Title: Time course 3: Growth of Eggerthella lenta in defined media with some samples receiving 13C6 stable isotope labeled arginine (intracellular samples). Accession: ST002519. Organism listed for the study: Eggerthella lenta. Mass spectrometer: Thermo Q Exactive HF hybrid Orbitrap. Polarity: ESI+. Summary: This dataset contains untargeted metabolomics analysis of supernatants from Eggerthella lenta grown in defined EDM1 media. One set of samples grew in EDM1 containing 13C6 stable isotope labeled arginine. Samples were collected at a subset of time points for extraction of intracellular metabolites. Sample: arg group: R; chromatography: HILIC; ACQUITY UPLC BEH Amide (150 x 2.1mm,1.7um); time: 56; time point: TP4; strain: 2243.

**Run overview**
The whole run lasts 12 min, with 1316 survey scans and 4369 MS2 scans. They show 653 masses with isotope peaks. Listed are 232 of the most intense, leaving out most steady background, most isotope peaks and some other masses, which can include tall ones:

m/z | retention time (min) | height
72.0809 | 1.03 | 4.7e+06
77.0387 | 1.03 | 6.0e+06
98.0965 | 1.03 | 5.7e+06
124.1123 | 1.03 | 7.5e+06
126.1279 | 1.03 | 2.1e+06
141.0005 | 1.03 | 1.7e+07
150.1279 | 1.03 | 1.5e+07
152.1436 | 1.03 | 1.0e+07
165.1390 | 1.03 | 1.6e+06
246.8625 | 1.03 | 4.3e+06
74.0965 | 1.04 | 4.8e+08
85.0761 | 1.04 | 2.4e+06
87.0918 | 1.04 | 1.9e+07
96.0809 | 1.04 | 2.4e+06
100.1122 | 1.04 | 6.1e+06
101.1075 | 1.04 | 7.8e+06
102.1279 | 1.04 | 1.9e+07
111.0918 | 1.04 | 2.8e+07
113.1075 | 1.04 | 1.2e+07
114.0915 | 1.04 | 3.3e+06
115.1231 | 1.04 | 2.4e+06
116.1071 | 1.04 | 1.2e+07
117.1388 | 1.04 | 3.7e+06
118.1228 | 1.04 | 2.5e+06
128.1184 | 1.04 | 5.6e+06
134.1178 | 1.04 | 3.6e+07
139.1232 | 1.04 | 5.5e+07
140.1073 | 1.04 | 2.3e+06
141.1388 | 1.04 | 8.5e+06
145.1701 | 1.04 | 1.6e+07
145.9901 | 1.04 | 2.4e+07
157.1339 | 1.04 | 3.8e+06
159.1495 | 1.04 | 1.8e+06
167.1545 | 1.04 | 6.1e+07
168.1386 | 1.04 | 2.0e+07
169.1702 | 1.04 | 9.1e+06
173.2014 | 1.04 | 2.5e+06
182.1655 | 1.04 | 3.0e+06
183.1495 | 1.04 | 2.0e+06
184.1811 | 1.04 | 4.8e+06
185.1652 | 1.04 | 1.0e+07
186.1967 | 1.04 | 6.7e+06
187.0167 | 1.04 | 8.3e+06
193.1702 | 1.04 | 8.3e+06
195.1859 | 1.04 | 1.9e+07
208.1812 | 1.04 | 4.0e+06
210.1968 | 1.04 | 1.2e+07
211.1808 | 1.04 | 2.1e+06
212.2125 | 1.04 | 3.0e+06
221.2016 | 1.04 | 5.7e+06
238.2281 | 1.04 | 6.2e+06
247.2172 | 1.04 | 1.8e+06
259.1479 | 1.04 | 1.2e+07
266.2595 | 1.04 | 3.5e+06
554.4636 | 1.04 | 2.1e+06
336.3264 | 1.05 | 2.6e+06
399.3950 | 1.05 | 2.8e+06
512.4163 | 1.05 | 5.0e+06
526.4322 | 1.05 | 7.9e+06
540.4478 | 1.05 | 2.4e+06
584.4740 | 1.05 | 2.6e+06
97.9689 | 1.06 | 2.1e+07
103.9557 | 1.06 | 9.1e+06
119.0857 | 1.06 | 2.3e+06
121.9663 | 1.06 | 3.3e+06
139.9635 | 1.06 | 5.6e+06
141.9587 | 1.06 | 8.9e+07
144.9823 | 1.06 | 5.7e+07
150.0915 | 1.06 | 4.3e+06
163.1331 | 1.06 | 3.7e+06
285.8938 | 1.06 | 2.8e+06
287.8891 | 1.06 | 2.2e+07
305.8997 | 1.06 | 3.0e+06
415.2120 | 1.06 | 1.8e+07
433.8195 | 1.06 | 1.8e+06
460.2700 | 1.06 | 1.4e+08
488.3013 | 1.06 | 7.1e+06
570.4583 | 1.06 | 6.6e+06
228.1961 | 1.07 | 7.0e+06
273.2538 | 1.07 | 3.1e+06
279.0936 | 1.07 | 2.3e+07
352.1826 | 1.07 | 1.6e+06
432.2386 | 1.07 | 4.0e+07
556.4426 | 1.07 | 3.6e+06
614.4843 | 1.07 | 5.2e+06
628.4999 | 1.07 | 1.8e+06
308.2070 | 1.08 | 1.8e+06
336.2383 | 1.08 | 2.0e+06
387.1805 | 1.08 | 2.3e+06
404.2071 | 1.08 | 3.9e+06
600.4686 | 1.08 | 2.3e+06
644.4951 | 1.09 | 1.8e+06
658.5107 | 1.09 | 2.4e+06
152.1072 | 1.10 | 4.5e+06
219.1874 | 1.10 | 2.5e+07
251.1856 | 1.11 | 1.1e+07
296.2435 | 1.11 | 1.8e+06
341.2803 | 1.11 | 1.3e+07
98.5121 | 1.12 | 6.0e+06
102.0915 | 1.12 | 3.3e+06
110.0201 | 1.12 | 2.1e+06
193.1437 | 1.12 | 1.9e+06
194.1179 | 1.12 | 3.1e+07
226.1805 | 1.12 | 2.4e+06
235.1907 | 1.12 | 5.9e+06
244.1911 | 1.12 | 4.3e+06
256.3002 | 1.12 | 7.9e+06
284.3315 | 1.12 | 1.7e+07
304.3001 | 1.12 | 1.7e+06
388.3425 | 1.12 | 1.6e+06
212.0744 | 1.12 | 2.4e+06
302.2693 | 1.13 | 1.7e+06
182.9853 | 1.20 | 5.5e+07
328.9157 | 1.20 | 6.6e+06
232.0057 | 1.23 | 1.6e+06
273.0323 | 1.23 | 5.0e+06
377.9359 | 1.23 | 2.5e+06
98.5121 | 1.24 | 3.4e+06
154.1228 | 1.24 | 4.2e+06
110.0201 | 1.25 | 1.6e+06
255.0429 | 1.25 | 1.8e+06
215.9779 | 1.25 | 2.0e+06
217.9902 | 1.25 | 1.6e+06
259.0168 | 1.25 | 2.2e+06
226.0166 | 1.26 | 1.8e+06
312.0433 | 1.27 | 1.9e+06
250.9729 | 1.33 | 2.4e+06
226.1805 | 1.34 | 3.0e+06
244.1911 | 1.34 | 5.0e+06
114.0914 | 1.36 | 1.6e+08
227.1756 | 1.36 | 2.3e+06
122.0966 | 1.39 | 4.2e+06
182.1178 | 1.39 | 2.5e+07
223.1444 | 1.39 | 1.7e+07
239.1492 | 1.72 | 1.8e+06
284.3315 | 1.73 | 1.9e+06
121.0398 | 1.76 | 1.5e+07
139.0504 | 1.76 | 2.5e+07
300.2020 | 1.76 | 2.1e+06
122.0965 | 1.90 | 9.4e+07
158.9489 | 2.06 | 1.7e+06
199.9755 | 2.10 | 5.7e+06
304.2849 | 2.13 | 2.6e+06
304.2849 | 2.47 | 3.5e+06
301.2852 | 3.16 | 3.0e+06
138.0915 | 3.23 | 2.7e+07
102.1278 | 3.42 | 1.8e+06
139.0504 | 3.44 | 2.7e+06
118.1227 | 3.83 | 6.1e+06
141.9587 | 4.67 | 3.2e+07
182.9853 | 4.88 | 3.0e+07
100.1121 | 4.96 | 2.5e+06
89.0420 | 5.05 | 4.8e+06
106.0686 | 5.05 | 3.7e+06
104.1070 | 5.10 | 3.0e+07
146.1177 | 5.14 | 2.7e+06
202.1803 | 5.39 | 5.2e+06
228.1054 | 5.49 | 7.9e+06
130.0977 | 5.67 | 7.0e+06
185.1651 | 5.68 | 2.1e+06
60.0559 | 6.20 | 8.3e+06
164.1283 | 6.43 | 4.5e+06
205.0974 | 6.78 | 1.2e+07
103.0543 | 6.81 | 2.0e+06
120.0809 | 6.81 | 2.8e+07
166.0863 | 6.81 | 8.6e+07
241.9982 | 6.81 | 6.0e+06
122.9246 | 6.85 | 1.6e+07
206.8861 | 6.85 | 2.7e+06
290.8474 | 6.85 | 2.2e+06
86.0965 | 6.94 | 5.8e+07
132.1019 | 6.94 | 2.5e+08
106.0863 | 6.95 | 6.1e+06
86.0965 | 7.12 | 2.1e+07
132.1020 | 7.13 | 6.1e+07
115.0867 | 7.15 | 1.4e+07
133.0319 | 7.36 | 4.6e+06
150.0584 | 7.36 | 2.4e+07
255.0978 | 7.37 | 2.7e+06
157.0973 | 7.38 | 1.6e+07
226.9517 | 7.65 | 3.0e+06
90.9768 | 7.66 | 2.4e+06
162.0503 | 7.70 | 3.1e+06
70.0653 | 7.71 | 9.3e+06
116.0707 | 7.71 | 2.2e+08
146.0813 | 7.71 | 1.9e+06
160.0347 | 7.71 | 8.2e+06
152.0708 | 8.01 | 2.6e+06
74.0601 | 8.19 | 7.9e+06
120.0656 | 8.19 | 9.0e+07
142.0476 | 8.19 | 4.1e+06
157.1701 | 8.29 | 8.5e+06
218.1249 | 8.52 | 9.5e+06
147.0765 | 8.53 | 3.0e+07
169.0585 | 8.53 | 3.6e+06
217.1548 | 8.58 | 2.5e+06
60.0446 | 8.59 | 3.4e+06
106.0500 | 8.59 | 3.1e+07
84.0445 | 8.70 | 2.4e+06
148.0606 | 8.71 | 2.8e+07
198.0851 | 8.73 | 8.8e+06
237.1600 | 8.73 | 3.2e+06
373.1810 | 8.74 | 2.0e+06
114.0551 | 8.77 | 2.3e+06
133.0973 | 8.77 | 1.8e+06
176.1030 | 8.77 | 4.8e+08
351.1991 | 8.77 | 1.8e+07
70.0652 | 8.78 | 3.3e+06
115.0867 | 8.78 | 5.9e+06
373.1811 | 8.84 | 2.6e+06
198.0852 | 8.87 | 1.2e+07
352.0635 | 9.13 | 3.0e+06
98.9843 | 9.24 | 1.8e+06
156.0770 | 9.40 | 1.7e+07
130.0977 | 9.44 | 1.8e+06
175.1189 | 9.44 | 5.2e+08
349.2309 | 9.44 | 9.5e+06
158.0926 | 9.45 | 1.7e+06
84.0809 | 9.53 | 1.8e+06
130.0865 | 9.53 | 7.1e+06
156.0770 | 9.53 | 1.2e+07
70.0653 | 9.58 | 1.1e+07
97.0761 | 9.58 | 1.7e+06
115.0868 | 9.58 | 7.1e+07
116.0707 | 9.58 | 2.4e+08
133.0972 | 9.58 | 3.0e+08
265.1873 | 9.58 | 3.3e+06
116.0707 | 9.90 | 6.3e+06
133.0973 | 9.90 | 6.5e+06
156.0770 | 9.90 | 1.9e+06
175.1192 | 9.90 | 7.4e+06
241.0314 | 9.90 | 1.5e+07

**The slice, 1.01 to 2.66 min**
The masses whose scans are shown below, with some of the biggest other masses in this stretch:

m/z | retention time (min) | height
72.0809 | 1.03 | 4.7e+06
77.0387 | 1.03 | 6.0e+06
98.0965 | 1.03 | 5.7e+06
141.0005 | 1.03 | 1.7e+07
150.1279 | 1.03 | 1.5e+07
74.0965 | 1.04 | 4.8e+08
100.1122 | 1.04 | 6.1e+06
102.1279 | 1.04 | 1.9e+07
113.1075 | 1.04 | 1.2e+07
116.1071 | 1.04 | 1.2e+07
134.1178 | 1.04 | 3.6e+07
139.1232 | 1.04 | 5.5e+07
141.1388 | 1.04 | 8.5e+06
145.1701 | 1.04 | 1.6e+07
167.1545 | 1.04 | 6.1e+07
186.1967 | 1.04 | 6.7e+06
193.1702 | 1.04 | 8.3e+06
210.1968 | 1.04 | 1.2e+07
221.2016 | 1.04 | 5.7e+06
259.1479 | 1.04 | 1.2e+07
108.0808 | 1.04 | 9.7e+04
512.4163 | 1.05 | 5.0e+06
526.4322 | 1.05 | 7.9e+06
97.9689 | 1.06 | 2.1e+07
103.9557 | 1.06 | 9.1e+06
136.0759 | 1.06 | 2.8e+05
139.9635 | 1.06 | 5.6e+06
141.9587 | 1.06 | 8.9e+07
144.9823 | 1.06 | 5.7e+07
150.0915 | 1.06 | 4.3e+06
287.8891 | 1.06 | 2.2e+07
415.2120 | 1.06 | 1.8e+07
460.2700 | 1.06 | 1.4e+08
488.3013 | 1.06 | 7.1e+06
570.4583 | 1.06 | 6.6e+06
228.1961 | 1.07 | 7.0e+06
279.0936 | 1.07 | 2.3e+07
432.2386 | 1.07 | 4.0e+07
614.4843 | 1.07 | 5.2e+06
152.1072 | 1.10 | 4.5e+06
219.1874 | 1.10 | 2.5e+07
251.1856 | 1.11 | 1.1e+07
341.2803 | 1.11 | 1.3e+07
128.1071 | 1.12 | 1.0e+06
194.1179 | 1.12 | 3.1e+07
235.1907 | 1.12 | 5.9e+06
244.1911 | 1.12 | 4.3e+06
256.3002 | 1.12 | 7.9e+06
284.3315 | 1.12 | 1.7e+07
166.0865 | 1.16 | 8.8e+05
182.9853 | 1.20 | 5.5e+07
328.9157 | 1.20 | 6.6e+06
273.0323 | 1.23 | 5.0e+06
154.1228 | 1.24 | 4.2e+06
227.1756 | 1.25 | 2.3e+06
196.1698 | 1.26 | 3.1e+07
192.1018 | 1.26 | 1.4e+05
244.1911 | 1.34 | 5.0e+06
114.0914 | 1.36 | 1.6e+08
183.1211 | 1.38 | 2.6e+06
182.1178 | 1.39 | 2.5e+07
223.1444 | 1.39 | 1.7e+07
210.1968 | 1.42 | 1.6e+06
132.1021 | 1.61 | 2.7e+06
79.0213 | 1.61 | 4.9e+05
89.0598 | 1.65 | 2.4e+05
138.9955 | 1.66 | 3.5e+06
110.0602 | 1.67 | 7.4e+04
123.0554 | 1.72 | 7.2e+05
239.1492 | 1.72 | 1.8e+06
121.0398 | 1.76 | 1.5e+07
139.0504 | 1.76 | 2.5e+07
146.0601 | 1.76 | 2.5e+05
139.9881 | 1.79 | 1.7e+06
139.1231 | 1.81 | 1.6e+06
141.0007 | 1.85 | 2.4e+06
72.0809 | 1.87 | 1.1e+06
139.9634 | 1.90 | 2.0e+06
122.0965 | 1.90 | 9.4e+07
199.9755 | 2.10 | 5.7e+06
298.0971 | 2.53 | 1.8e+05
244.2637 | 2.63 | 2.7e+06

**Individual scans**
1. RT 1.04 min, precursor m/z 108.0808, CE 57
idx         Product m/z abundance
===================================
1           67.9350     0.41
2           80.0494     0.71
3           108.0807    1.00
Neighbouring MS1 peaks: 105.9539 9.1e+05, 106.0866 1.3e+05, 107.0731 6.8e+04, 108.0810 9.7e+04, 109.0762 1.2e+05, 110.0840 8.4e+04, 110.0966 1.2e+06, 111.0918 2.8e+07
The ion is C7H10N+. (p = 1.00).
Peak assignments: 108.0807: C7H10N+ (precursor) | 80.0494: C5H6N+ (C2H4 lost)

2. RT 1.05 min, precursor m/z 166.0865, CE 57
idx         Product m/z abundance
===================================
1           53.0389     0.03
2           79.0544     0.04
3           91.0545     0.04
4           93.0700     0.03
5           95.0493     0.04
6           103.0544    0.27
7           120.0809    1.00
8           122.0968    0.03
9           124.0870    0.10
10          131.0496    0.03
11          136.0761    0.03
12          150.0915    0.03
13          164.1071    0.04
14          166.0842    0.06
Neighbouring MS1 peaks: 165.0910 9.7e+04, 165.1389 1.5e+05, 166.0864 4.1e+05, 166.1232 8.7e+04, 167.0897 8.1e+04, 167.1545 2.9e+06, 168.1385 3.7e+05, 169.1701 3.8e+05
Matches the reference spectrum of Phenylalanine. Formula C9H11NO2, ion [M+H]+, structure NC(Cc1ccccc1)C(=O)O.
Peak assignments: 120.0809: C8H10N+ (CH2O2 lost) | 103.0544: C8H7+ (CH5NO2 lost) | 95.0493: C6H7O+ (C3H5NO lost) | 93.0700: C7H9+ (C2H3NO2 lost) | 91.0545: C7H7+ (C2H5NO2 lost) | 79.0544: C6H7+ (C3H5NO2 lost) | 53.0389: C4H5+ (C5H7NO2 lost)

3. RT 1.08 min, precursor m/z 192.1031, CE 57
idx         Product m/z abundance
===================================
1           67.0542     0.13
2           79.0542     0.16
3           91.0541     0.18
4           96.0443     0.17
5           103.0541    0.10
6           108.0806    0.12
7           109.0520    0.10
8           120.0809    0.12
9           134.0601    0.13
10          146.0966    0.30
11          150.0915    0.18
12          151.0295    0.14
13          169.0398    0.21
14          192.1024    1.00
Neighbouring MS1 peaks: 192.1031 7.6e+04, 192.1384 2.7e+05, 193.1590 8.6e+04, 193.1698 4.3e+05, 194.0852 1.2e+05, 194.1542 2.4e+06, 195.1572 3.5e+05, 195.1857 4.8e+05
Neutral losses: C2H2O to 150.0915, CH2O2 to 146.0966. By mass alone: 150.0915 C9H12NO+, 146.0966 C10H12N+, 120.0809 C8H10N+, 108.0806 C7H10N+, 103.0541 C8H7+, 96.0443 C5H6NO+, 91.0541 C7H7+, 79.0542 C6H7+, 67.0542 C5H7+. Possible markers: 120.0809 (phenylalanine immonium), 91.0541 (benzyl or tropylium). The spectrum may be mixed.

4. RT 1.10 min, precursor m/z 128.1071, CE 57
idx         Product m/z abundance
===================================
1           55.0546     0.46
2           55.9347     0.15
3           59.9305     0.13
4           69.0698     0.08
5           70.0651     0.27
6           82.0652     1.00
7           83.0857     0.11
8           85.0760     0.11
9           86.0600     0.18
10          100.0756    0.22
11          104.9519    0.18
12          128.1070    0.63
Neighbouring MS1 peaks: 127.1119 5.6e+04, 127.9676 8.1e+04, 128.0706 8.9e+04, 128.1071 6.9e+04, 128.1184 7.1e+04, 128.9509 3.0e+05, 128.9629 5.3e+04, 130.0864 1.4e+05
The ion is C7H14NO+. (p = 1.00).
Peak assignments: 128.1070: C7H14NO+ (precursor) | 100.0756: C5H10NO+ (C2H4 lost) | 86.0600: C4H8NO+ (C3H6 lost) | 83.0857: C6H11+ (CH3NO lost) | 82.0652: C5H8N+ (C2H6O lost) | 70.0651: C4H8N+ (C3H6O lost) | 69.0698: C5H9+ (C2H5NO lost) | 55.0546: C4H7+ (C3H7NO lost)

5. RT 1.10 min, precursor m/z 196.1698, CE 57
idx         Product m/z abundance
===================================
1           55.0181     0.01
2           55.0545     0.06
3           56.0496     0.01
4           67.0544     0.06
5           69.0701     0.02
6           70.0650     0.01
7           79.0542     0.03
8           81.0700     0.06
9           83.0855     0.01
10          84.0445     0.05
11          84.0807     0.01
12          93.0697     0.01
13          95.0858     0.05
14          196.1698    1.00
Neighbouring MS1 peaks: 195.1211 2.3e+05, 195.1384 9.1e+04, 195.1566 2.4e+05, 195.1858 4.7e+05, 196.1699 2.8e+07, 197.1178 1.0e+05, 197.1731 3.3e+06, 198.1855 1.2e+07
Likely formula C12H21NO ([M+H]+, ion C12H22NO+). (p = 0.74).
Peak assignments: 196.1698: C12H22NO+ (precursor) | 95.0858: C7H11+ (C5H11NO lost) | 93.0697: C7H9+ (C5H13NO lost) | 84.0807: C5H10N+ (C7H12O lost) | 84.0445: C4H6NO+ (C8H16 lost) | 83.0855: C6H11+ (C6H11NO lost) | 81.0700: C6H9+ (C6H13NO lost) | 79.0542: C6H7+ (C6H15NO lost) | 70.0650: C4H8N+ (C8H14O lost) | 69.0701: C5H9+ (C7H13NO lost) | 67.0544: C5H7+ (C7H15NO lost) | 56.0496: C3H6N+ (C9H16O lost) | 55.0545: C4H7+ (C8H15NO lost) | 55.0181: C3H3O+ (C9H19N lost)
Structure candidates for C12H21NO [M+H]+, most likely first: 5-[(E)-oct-1-enyl]pyrrolidin-2-one, CCCCCCC=CC1CCC(=O)N1 (16%) | none of these (84%)

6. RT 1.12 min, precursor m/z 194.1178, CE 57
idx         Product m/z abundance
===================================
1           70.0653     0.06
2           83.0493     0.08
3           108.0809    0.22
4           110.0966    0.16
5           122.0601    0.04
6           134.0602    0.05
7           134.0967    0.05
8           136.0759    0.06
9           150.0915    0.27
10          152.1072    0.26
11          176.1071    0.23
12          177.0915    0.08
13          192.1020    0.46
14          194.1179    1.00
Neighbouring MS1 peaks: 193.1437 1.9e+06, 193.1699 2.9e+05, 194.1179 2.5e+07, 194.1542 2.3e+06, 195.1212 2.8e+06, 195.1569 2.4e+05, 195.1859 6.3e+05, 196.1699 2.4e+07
Likely formula C11H15NO2 ([M+H]+, ion C11H16NO2+). (p = 0.91).
Peak assignments: 194.1179: C11H16NO2+ (precursor) | 177.0915: C11H13O2+ (NH3 lost) | 176.1071: C11H14NO+ (H2O lost) | 152.1072: C9H14NO+ (C2H2O lost) | 150.0915: C9H12NO+ (C2H4O lost) | 136.0759: C8H10NO+ (C3H6O lost) | 134.0967: C9H12N+ (C2H4O2 lost) | 134.0602: C8H8NO+ (C3H8O lost) | 122.0601: C7H8NO+ (C4H8O lost) | 110.0966: C7H12N+ (C4H4O2 lost) | 108.0809: C7H10N+ (C4H6O2 lost) | 83.0493: C5H7O+ (C6H9NO lost) | 70.0653: C4H8N+ (C7H8O2 lost)
Structure candidates for C11H15NO2 [M+H]+, most likely first: CC(=O)C1=C(C)NC(C)=C(C(C)=O)C1 (49%) | 1-(5-acetyl-4,6-dimethyl-1,4-dihydropyridin-3-yl)ethanone, CC(=O)C1=CNC(C)=C(C(C)=O)C1C (4%) | 7,7-dimethyl-3,4,6,8-tetrahydro-1H-quinoline-2,5-dione, CC1(C)CC(=O)C2=C(C1)NC(=O)CC2 (3%) | none of these (44%)

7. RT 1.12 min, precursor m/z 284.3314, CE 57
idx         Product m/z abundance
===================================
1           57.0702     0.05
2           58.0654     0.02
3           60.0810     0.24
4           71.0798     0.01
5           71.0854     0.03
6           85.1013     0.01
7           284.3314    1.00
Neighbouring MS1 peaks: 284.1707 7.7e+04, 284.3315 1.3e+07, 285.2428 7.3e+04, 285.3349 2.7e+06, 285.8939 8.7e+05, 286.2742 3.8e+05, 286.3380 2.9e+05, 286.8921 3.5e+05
Likely formula C19H42N ([M]+, ion C19H42N+). (p = 1.00).
Peak assignments: 284.3314: C19H42N+ (precursor) | 85.1013: C6H13+ (C13H29N lost) | 71.0854: C5H11+ | 60.0810: C3H10N+ | 58.0654: C3H8N+ | 57.0702: C4H9+
Structure candidates for C19H42N [M]+, most likely first: cetrimonium, CCCCCCCCCCCCCCCC[N+](C)(C)C (18%) | none of these (82%)

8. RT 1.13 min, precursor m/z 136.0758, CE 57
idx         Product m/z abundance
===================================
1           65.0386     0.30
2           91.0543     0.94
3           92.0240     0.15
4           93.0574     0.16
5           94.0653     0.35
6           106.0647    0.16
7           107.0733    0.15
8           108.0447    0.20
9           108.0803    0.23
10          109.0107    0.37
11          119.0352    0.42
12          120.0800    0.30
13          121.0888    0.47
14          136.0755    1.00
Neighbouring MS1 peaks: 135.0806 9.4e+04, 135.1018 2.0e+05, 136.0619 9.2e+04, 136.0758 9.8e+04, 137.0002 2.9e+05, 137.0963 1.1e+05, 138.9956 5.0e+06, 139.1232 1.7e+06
The ion is C8H10NO+. (p = 0.91).
Peak assignments: 136.0755: C8H10NO+ (precursor) | 108.0803: C7H10N+ (CO lost) | 108.0447: C6H6NO+ (C2H4 lost) | 107.0733: C7H9N+• | 106.0647: C7H8N+ (CH2O lost) | 94.0653: C6H8N+ (C2H2O lost) | 91.0543: C7H7+ (CH3NO lost) | 65.0386: C5H5+ (C3H5NO lost)

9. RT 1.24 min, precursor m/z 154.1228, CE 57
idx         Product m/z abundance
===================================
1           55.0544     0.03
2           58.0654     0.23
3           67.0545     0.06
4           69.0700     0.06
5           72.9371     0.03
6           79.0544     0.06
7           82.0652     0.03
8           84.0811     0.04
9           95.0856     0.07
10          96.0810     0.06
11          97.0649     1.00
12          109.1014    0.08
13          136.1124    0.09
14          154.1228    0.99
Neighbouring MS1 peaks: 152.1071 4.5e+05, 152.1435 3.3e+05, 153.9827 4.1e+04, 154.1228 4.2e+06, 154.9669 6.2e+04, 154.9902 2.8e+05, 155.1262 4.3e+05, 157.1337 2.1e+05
The ion is C9H16NO+. (p = 0.99).
Peak assignments: 154.1228: C9H16NO+ (precursor) | 136.1124: C9H14N+ (H2O lost) | 109.1014: C8H13+ (CH3NO lost) | 97.0649: C6H9O+ (C3H7N lost) | 96.0810: C6H10N+ (C3H6O lost) | 95.0856: C7H11+ (C2H5NO lost) | 84.0811: C5H10N+ (C4H6O lost) | 79.0544: C6H7+ (C3H9NO lost) | 69.0700: C5H9+ (C4H7NO lost) | 67.0545: C5H7+ (C4H9NO lost) | 58.0654: C3H8N+ (C6H8O lost)

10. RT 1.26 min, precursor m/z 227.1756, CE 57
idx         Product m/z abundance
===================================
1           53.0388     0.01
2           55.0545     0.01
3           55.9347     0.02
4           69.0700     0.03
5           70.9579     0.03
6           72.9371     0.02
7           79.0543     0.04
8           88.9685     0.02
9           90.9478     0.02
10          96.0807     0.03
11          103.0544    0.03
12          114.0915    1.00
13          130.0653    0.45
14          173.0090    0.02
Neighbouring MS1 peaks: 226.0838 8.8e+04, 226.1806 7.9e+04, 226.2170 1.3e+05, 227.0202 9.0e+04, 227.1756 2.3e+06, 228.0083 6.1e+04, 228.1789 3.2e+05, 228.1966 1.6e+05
The ion is C12H23N2O2+. (p = 0.98).
Peak assignments: 114.0915: C6H12NO+ (C6H11NO lost)

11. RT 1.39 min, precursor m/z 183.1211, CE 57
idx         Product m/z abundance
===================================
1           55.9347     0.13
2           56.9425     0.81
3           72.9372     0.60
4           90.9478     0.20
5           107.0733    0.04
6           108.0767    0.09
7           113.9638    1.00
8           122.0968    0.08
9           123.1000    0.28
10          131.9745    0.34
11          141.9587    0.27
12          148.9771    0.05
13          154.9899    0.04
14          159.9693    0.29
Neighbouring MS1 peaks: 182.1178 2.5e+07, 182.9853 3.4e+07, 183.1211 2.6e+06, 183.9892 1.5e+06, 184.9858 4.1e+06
Unassigned. The spectrum may be mixed.

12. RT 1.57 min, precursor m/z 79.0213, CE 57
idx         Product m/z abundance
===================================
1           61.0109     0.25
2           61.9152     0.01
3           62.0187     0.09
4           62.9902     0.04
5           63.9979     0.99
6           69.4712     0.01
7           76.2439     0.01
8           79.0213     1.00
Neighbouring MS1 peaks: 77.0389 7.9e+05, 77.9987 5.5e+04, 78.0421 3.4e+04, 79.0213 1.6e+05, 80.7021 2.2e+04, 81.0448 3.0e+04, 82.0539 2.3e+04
C2H6OS, seen as [M+H]+; assigned to Dimethyl sulfoxide, C[S+](C)[O-]. (p = 0.90).
Peak assignments: 79.0213: C2H7OS+ (precursor) | 61.0109: C2H5S+ (H2O lost)
Structure candidates for C2H6OS [M+H]+, most likely first: Dimethyl sulfoxide, C[S+](C)[O-] (90%) | none of these (10%)

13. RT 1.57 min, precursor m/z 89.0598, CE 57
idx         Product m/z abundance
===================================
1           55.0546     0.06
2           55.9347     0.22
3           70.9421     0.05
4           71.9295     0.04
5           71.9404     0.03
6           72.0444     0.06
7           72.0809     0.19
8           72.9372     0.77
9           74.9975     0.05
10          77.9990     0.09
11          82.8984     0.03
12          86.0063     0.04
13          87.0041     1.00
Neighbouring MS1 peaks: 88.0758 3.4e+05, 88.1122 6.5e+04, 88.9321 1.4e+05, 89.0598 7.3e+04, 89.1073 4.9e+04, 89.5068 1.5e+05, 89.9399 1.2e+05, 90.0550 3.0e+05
The ion is C4H9O2+. A better scan would help confirm this. Some main peaks are unassigned, so the spectrum may be mixed. The spectrum may be mixed.

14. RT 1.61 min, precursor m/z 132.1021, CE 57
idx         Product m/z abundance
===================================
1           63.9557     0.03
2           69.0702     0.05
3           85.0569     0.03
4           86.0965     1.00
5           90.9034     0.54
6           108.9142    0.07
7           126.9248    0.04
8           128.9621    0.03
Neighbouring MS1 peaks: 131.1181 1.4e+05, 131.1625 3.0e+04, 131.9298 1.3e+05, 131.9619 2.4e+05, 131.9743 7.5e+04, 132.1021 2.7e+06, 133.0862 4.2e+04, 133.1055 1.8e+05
[M+H]+ of C6H13NO2; a weak lead is Leucine, CC(C)CC(N)C(=O)O or something close to it. (p = 0.55).
Peak assignments: 86.0965: C5H12N+ (CH2O2 lost) | 69.0702: C5H9+ (CH5NO2 lost)

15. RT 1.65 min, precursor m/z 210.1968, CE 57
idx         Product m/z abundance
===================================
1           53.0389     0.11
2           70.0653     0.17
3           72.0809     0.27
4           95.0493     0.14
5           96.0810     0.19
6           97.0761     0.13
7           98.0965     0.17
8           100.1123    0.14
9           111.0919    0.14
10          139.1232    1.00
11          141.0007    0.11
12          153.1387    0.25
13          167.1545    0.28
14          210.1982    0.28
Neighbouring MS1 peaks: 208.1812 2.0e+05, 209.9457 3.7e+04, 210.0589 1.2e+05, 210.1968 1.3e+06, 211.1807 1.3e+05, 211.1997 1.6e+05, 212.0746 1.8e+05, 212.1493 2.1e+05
Tentative composition C12H24N3+. (p = 0.69).
Peak assignments: 210.1982: C12H24N3+ (precursor) | 167.1545: C10H19N2+ (C2H5N lost) | 153.1387: C9H17N2+ (C3H7N lost) | 139.1232: C8H15N2+ (C4H9N lost) | 111.0919: C6H11N2+ (C6H13N lost) | 100.1123: C6H14N+ (C6H10N2 lost) | 98.0965: C6H12N+ (C6H12N2 lost) | 97.0761: C5H9N2+ (C7H15N lost) | 96.0810: C6H10N+ (C6H14N2 lost) | 72.0809: C4H10N+ (C8H14N2 lost) | 70.0653: C4H8N+ (C8H16N2 lost) | 53.0389: C4H5+ (C8H19N3 lost)

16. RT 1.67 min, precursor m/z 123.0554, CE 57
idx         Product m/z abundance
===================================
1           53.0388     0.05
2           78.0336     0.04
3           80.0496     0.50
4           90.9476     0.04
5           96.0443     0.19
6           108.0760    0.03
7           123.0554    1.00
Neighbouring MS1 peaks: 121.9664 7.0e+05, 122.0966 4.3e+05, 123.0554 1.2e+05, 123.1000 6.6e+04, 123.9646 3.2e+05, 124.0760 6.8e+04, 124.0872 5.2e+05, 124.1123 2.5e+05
Likely Nicotinamide, NC(=O)c1cccnc1 or a close isomer (C6H6N2O, [M+H]+). (p = 0.71) The spectrum may be mixed.
Peak assignments: 123.0554: C6H7N2O+ (precursor) | 96.0443: C5H6NO+ (HCN lost) | 80.0496: C5H6N+ (HNCO lost) | 78.0336: C5H4N+ (CH3NO lost) | 53.0388: C4H5+ (C2H2N2O lost)
Structure candidates for C6H6N2O [M+H]+, most likely first: Nicotinamide, NC(=O)c1cccnc1 (44%) | none of these (56%)

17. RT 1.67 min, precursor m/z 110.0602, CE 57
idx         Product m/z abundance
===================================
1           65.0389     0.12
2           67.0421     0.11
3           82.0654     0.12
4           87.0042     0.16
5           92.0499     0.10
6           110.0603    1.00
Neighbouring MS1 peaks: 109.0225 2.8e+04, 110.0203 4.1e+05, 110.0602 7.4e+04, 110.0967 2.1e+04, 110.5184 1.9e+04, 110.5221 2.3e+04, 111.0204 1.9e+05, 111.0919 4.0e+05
Likely formula C6H7NO ([M+H]+, ion C6H8NO+). (p = 0.84) The spectrum may be mixed.
Peak assignments: 110.0603: C6H8NO+ (precursor) | 92.0499: C6H6N+ (H2O lost) | 82.0654: C5H8N+ (CO lost) | 65.0389: C5H5+ (CH3NO lost)
Structure candidates for C6H7NO [M+H]+, most likely first: 3-Hydroxy-2-methylpyridine, Cc1ncccc1O (18%) | 2-aminophenol, Nc1ccccc1O (3%) | none of these (79%)

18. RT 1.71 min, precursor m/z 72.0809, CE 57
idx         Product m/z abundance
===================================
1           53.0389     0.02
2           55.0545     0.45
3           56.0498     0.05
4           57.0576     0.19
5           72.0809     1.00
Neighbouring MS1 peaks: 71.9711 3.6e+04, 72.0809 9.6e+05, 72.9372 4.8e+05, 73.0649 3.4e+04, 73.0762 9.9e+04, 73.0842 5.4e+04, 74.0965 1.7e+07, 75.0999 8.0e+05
Likely formula C4H9N ([M+H]+, ion C4H10N+). (p = 0.91).
Peak assignments: 72.0809: C4H10N+ (precursor) | 56.0498: C3H6N+ (CH4 lost) | 55.0545: C4H7+ (NH3 lost)
Structure candidates, most likely first: Pyrrolidine, C1CCNC1 as [M+H]+ (42%) | 1-amino-2-methylpropan-2-ol, CC(C)(O)CN as [M+H-H2O]+ (5%) | none of these (53%)

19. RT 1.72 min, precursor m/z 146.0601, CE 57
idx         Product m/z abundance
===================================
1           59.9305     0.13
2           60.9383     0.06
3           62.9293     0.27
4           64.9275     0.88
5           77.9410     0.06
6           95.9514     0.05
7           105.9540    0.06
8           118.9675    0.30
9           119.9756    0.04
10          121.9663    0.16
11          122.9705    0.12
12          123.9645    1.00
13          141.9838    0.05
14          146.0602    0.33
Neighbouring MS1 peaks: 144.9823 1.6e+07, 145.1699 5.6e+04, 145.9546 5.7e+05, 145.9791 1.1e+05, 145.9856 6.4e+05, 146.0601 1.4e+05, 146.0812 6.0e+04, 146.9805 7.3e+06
Reads as inorganic or metal-containing ion. (p = 0.80) The spectrum may be mixed.

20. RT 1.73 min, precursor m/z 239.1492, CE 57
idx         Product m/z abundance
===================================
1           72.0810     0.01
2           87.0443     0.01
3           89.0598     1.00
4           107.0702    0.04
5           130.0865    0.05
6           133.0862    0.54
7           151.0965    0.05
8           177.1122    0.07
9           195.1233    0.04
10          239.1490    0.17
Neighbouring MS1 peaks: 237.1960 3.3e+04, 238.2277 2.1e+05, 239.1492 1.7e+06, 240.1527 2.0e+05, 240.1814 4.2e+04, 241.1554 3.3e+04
Likely pentaethylene glycol, OCCOCCOCCOCCOCCO (C10H22O6, [M+H]+). (p = 0.90). Likely class: Organooxygen compounds.
Peak assignments: 239.1490: C10H23O6+ (precursor) | 195.1233: C8H19O5+ (C2H4O lost) | 177.1122: C8H17O4+ from *CCOCCOCCOCCO | 151.0965: C6H15O4+ from *OCCOCCOCCO | 133.0862: C6H13O3+ from *CCOCCOCCO | 107.0702: C4H11O3+ from *OCCOCCO | 89.0598: C4H9O2+ from *CCOCCO
Structure candidates for C10H22O6 [M+H]+, most likely first: pentaethylene glycol, OCCOCCOCCOCCOCCO (90%) | none of these (10%)

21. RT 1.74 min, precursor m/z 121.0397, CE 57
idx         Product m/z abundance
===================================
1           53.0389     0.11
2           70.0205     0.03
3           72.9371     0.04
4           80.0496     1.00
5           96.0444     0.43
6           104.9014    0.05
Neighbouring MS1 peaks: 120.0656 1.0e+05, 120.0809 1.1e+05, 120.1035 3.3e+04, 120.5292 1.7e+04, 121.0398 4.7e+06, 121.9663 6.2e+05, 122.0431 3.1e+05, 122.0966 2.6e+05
Tentative composition C6H5N2O+. Some main peaks are unassigned, so the spectrum may be mixed.

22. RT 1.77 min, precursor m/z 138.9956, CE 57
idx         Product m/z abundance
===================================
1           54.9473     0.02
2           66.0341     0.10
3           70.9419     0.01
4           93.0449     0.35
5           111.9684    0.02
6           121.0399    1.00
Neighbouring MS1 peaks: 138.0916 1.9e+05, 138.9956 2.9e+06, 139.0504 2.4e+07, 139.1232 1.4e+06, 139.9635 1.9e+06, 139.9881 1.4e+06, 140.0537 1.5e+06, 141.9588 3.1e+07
Reads as inorganic or metal-containing ion. A better scan would help confirm this. (p = 0.78) The spectrum may be mixed.

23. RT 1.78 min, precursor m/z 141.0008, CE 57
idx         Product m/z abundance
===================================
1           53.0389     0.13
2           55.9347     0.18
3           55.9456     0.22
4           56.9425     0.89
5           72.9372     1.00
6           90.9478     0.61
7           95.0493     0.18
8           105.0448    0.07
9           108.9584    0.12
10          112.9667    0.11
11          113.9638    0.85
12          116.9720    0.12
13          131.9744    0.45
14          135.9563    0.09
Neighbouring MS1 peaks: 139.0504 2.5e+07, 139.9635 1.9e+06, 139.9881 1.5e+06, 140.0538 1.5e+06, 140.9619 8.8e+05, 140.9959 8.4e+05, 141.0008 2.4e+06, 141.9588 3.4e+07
Reads as inorganic or metal-containing ion. (p = 0.80)

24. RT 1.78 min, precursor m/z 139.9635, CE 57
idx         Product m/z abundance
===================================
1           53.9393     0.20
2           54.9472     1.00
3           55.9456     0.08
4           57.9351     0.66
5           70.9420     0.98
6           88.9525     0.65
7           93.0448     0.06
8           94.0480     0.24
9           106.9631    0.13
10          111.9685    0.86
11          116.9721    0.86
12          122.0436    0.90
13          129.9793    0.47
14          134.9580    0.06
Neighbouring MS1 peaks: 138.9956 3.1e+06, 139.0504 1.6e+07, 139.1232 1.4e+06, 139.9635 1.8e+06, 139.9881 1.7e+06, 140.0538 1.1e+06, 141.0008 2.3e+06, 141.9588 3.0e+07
Reads as inorganic or metal-containing ion. (p = 0.80) The spectrum may be mixed.

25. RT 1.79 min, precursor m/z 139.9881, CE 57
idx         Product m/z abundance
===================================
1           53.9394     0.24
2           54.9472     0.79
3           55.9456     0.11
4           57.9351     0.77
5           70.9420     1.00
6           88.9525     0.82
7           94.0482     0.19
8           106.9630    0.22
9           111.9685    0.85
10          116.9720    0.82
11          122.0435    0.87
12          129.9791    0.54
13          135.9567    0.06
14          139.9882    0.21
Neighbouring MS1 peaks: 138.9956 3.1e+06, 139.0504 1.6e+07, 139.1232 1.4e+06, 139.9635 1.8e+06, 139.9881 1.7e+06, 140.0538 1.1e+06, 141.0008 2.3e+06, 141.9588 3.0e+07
Reads as inorganic or metal-containing ion. (p = 0.80) The spectrum may be mixed.

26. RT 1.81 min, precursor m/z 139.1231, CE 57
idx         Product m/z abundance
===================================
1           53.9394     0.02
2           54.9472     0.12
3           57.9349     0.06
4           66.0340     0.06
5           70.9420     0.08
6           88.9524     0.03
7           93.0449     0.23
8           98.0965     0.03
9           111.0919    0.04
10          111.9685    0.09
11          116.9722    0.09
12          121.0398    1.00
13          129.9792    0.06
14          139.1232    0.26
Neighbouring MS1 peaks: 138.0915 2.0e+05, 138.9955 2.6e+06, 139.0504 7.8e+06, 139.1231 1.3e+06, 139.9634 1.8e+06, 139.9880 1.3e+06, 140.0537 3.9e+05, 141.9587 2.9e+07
Tentative composition C8H15N2+. A better scan would help confirm this. Some main peaks are unassigned, so the spectrum may be mixed. The spectrum may be mixed.

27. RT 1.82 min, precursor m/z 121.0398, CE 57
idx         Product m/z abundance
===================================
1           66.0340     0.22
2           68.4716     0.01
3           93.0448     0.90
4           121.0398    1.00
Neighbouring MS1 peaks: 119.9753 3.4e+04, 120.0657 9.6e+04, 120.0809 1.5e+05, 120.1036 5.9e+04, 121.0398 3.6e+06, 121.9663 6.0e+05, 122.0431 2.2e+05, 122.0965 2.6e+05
The ion is C6H5N2O+. (p = 1.00).
Peak assignments: 121.0398: C6H5N2O+ (precursor) | 93.0448: C5H5N2+ (CO lost) | 66.0340: C4H4N+ (C2HNO lost)

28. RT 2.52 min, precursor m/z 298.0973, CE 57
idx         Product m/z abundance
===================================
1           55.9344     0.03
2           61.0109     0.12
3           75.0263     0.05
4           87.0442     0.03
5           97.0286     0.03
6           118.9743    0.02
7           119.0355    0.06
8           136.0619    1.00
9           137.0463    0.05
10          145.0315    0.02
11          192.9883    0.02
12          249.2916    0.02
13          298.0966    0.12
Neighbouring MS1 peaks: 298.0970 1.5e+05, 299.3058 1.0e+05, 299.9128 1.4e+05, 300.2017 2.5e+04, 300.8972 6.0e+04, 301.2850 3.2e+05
Neutral formula C11H15N5O3S ([M+H]+); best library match 5'-methylthioadenosine, SMILES CSCC1OC(n2cnc3c(N)ncnc32)C(O)C1O.
Peak assignments: 298.0966: C11H16N5O3S+ (precursor) | 137.0463: C5H5N4O+ (C6H11NO2S lost) | 136.0619: C5H6N5+ protonated adenine | 119.0355: C5H3N4+ (C6H13NO3S lost) | 97.0286: C5H5O2+ | 75.0263: C3H7S+ | 61.0109: C2H5S+

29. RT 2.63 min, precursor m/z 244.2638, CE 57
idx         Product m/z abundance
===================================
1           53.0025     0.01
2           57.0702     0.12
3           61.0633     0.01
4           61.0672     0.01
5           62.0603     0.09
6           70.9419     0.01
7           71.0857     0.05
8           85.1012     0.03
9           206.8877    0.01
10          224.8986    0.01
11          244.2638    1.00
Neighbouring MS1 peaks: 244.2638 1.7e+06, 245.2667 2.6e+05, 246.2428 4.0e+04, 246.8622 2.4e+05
The ion is C15H34NO+. (p = 1.00).
Peak assignments: 244.2638: C15H34NO+ (precursor) | 85.1012: C6H13+ (C9H21NO lost) | 71.0857: C5H11+ (C10H23NO lost) | 62.0603: C2H8NO+ (C13H26 lost) | 57.0702: C4H9+ (C11H25NO lost)

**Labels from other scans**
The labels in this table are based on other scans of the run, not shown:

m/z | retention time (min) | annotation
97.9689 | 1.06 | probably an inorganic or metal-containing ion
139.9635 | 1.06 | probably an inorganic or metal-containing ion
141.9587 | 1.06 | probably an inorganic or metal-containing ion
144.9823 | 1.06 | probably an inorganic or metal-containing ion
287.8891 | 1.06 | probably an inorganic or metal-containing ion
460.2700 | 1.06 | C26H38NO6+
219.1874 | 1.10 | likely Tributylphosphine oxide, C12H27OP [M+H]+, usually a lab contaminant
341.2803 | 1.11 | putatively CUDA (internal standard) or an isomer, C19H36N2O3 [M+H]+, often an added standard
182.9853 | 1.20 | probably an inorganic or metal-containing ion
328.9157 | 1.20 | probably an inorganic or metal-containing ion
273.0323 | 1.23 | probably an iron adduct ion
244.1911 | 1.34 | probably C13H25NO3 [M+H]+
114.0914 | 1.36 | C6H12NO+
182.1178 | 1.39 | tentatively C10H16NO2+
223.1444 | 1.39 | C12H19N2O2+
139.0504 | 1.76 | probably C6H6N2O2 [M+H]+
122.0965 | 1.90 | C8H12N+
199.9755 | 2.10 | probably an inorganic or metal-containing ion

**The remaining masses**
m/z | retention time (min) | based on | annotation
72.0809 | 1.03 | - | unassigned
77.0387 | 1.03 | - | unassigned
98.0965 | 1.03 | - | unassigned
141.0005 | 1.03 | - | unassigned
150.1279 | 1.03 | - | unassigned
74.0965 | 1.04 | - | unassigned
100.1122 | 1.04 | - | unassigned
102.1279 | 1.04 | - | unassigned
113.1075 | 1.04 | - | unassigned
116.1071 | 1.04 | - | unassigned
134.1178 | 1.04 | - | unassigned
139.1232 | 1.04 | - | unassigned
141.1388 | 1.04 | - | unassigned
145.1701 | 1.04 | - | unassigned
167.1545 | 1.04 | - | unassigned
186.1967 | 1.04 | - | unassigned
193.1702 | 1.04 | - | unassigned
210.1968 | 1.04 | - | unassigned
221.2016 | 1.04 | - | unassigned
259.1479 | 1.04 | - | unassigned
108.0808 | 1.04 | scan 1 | C7H10N+
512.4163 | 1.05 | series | probably a PEG-type polymer or detergent, in a series with steps of C2H4O
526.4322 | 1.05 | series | probably a PEG-type polymer or detergent, in a series with steps of C2H4O
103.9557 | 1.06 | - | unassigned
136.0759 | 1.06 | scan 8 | C8H10NO+
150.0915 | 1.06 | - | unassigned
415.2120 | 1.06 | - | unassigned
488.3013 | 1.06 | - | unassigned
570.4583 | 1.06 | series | probably a PEG-type polymer or detergent, in a series with steps of C2H4O
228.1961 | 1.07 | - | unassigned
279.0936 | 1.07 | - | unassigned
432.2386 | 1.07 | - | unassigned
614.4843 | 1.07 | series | probably a PEG-type polymer or detergent, in a series with steps of C2H4O
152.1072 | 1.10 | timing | probably an in-source fragment of the molecule that gives 194.1179 (C11H15NO2)
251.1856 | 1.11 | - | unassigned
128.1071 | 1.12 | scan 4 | C7H14NO+, in a PEG-type series, so probably a contaminant
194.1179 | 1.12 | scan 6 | probably C11H15NO2 [M+H]+
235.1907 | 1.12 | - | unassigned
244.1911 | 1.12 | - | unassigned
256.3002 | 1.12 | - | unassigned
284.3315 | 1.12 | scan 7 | probably C19H42N [M]+
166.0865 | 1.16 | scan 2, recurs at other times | putatively Phenylalanine, C9H11NO2 [M+H]+ (perhaps background, or a peak's tail)
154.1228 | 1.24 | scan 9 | C9H16NO+, in a PEG-type series, so probably a contaminant
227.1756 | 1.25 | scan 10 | C12H23N2O2+
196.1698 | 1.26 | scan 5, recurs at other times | probably C12H21NO [M+H]+ (perhaps background, or a peak's tail)
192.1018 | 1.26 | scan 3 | unassigned
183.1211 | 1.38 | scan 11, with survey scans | probably an isotope peak of 182.1178
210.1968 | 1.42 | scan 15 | tentatively C12H24N3+
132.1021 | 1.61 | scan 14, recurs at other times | tentatively Leucine or an isomer, C6H13NO2 [M+H]+ (perhaps background, or a peak's tail)
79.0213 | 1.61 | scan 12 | Dimethyl sulfoxide, C2H6OS [M+H]+, usually a lab contaminant
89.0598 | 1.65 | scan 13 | probably C4H9O2+ (the spectrum may be mixed)
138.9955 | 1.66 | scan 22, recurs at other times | probably an inorganic or metal-containing ion (perhaps background, or a peak's tail)
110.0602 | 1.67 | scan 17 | probably C6H7NO [M+H]+ (the spectrum may be mixed)
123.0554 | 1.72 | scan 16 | likely Nicotinamide or an isomer, C6H6N2O [M+H]+ (the spectrum may be mixed)
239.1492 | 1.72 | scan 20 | likely pentaethylene glycol, C10H22O6 [M+H]+, usually a lab contaminant
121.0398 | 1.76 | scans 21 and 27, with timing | probably [M+H-H2O]+ of the molecule that gives 139.0504 (C6H6N2O2)
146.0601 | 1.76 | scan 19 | probably an inorganic or metal-containing ion
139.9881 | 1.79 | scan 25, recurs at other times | probably an inorganic or metal-containing ion (perhaps background, or a peak's tail)
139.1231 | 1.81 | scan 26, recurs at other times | tentatively C8H15N2+ (the spectrum may be mixed) (perhaps background, or a peak's tail)
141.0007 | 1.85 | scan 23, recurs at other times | probably an inorganic or metal-containing ion (perhaps background, or a peak's tail)
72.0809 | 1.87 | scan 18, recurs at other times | probably C4H9N [M+H]+ (perhaps background, or a peak's tail)
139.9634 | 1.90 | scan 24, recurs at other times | probably an inorganic or metal-containing ion (perhaps background, or a peak's tail)
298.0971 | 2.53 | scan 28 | putatively 5'-methylthioadenosine, C11H15N5O3S [M+H]+
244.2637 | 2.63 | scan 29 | C15H34NO+

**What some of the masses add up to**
- At 1.12 min, 2 masses probably come from one molecule, C11H15NO2: 194.1179 [M+H]+ and 152.1072 fragment.
- At 1.76 min, 2 masses probably come from one molecule, C6H6N2O2: 139.0504 [M+H]+ and 121.0398 [M+H-H2O]+.